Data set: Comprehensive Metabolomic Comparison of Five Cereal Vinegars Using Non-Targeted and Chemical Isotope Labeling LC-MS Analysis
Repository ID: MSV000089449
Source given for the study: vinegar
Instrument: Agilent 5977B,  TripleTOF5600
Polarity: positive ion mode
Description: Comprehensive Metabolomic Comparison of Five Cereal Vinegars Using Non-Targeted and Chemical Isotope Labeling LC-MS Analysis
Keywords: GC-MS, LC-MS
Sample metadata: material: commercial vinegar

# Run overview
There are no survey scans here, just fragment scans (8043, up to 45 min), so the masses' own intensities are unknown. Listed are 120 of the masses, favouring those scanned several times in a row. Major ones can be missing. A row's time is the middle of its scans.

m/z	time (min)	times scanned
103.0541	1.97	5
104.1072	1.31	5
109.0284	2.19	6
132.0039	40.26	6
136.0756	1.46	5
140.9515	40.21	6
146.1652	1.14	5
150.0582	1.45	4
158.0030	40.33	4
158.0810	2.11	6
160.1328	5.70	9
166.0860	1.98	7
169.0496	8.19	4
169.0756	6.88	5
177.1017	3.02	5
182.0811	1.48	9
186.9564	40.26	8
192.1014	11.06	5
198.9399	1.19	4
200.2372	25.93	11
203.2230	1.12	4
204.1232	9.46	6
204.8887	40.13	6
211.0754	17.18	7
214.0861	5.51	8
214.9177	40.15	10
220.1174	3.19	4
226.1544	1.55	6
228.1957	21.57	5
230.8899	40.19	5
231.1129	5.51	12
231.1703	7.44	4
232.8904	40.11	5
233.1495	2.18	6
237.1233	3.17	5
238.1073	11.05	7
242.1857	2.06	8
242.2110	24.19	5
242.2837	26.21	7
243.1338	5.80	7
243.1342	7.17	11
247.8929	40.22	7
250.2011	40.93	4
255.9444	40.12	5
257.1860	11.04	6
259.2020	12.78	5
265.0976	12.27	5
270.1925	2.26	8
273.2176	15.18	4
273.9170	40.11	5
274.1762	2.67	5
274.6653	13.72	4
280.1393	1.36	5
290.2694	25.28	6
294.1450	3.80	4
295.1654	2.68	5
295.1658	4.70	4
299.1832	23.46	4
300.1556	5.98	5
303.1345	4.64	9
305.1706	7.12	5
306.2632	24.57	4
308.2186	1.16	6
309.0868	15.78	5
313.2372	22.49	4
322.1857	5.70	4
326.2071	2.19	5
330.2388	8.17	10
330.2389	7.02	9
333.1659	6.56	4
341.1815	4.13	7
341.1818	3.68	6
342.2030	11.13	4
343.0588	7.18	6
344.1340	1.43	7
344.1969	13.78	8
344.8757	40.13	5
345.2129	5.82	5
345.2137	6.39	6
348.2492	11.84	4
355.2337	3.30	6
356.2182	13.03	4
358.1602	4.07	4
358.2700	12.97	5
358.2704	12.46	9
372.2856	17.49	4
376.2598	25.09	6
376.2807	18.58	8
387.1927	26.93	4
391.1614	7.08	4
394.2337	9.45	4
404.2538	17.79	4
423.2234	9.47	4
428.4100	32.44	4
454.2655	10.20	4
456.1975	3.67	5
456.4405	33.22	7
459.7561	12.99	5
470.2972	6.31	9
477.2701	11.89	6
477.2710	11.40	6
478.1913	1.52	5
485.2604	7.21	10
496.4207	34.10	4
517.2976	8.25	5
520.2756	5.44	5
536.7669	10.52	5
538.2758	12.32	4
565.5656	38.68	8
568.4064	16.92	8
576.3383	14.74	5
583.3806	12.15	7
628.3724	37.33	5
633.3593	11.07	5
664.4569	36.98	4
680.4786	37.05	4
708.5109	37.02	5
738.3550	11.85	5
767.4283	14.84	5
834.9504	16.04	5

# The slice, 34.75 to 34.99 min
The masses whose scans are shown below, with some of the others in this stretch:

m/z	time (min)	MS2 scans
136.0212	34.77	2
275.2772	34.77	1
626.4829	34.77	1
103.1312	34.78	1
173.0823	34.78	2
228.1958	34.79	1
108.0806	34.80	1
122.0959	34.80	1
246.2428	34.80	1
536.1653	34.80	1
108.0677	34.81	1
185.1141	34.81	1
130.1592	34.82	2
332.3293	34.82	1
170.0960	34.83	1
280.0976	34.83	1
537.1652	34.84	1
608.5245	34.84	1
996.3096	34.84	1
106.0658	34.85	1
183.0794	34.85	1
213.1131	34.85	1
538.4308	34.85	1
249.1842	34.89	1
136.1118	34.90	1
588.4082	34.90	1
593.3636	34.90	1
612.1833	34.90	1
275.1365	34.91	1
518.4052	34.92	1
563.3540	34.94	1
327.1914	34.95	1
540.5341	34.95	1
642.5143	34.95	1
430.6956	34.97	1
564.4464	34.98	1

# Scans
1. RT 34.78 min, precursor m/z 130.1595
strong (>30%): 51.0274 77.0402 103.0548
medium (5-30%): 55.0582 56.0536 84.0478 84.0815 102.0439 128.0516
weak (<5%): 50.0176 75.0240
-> The ion is C8H20N+. Much of the strong signal is not assigned to this ion.

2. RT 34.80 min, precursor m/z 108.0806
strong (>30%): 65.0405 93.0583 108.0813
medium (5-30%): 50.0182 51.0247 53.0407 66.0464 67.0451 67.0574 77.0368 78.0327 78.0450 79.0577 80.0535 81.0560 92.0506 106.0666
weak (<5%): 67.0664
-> Tentative composition C7H10N+. The call may need more than this one scan.

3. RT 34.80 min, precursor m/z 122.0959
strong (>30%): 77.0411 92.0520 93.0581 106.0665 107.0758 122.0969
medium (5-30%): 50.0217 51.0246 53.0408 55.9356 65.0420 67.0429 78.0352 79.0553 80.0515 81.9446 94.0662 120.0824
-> Likely formula C8H11N ([M+H]+, ion C8H12N+).

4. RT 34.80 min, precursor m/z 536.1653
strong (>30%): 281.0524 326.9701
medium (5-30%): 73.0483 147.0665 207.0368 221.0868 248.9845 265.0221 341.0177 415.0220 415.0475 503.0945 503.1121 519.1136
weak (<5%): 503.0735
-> Likely siloxane background ion. (p = 0.95)

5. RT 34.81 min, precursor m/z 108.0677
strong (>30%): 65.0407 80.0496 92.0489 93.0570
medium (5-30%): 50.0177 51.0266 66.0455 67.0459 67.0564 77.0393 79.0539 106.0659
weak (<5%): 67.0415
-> Low-mass fragments fit 92.0489 C6H6N+, 80.0496 C5H6N+, 79.0539 C6H7+, 77.0393 C6H5+. No confident formula. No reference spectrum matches.

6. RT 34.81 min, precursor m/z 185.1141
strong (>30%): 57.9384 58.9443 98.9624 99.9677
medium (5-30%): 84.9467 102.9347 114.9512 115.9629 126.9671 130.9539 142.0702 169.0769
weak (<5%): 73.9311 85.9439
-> Likely inorganic or metal-containing ion. (p = 0.80)

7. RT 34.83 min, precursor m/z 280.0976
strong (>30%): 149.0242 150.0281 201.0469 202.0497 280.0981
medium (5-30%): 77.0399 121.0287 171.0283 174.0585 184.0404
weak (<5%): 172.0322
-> Tentative composition C17H14NO3+. (p = 0.53).
Peaks: m/z 280.0981 C17H14NO3+ (precursor); m/z 202.0497 C11H8NO3+; m/z 184.0404 C11H6NO2+; m/z 149.0242 C8H5O3+; m/z 121.0287 C7H5O2+

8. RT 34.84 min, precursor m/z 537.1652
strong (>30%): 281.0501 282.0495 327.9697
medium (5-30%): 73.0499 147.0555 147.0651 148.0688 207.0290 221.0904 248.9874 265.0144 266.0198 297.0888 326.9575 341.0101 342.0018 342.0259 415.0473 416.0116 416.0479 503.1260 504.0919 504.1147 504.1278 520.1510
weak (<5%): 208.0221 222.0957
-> Likely siloxane background ion. (p = 0.95)

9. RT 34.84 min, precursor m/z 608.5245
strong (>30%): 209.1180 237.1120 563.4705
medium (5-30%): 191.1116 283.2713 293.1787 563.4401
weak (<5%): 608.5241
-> Tentative composition C37H70NO5+. (p = 0.68).
Peaks: m/z 608.5241 C37H70NO5+ (precursor); m/z 563.4705 C35H63O5+; m/z 237.1120 C13H17O4+; m/z 209.1180 C12H17O3+

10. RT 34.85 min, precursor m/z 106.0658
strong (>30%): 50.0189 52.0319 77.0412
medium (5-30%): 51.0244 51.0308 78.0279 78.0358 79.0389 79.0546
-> Neutral losses: HCN to 79.0546, C2H4 to 78.0358. Low-mass fragments fit 79.0546 C6H7+. No confident formula. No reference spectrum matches.

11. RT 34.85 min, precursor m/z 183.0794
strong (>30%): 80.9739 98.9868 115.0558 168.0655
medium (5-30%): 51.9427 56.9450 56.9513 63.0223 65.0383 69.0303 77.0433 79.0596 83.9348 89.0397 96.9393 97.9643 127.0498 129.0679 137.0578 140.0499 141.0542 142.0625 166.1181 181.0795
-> Low-mass fragments fit 65.0383 C5H5+, 63.0223 C5H3+. No confident formula. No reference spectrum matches.

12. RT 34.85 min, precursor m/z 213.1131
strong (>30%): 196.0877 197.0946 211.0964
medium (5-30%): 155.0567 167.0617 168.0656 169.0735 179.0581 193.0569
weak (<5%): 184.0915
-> Likely formula C12H12N4 ([M+H]+, ion C12H13N4+). (p = 0.80).
Chance of each structure for C12H12N4 [M+H]+: 5,10-dihydrophenazine-2,3-diamine, Nc1cc2c(cc1N)Nc1ccccc1N2 0.14; biphenylene-2,3,6,7-tetramine, Nc1cc2c(cc1N)-c1cc(N)c(N)cc1-2 0.11; 5,10-dihydrophenazine-2,7-diamine, Nc1ccc2c(c1)Nc1ccc(N)cc1N2 0.07; 5,10-dihydrophenazine-2,8-diamine, Nc1ccc2c(c1)Nc1cc(N)ccc1N2 0.03; not listed 0.65
Peaks: m/z 197.0946 C12H11N3+•; m/z 196.0877 C12H10N3+; m/z 167.0617 C11H7N2+

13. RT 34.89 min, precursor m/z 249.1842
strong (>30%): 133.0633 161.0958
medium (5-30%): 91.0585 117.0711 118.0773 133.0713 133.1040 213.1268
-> Tentative composition C16H25O2+. The call may need more than this one scan. (p = 0.75).
Peaks: m/z 161.0958 C11H13O+; m/z 118.0773 C9H10+•

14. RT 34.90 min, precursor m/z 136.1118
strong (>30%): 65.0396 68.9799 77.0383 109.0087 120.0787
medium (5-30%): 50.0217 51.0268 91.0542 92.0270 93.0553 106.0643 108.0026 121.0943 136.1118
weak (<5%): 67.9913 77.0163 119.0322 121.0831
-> The ion is C9H14N+.

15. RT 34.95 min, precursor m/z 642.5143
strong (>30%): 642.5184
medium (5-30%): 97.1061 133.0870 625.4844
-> [M+NH4]+ of C33H68O10; a weak lead is CCCCCCCCCCCCCCCOCCOCCOCCOCCOCCOCCOCCOCCOCCO or something close to it. (p = 0.51).
Chance of each structure for C33H68O10 [M+NH4]+: CCCCCCCCCCCCCCCOCCOCCOCCOCCOCCOCCOCCOCCOCCO 0.28; not listed 0.72
Peaks: m/z 642.5184 C33H72NO10+ (precursor); m/z 133.0870 C6H13O3+

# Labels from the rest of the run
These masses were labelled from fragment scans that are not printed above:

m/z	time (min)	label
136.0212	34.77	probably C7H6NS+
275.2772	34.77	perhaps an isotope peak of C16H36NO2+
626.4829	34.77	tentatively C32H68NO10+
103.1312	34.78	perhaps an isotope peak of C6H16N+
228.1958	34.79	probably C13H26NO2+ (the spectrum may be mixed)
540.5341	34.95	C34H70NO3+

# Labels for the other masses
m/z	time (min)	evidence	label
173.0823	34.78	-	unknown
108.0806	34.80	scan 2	tentatively C7H10N+
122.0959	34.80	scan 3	probably C8H11N [M+H]+
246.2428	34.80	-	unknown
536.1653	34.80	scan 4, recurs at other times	probably a siloxane background ion (perhaps background, or a peak's tail)
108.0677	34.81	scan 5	unknown
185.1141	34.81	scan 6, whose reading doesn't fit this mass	unknown
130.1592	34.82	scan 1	probably C8H20N+ (the spectrum may be mixed)
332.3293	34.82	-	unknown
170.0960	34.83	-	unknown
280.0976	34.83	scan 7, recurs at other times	tentatively C17H14NO3+ (perhaps background, or a peak's tail)
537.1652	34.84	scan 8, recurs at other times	probably a siloxane background ion (perhaps background, or a peak's tail)
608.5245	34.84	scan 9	tentatively C37H70NO5+
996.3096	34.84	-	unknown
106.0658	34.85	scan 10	unknown
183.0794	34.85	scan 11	unknown
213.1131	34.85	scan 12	probably C12H12N4 [M+H]+
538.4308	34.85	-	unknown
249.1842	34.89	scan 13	tentatively C16H25O2+
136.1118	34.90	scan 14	probably C9H14N+
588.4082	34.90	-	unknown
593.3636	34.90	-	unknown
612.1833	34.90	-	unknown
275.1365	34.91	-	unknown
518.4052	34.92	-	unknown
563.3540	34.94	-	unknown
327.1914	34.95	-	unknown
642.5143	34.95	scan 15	tentatively CCCCCCCCCCCCCCCOCCOCCOCCOCCOCCOCCOCCOCCOCCO or an isomer, C33H68O10 [M+NH4]+, usually a lab contaminant
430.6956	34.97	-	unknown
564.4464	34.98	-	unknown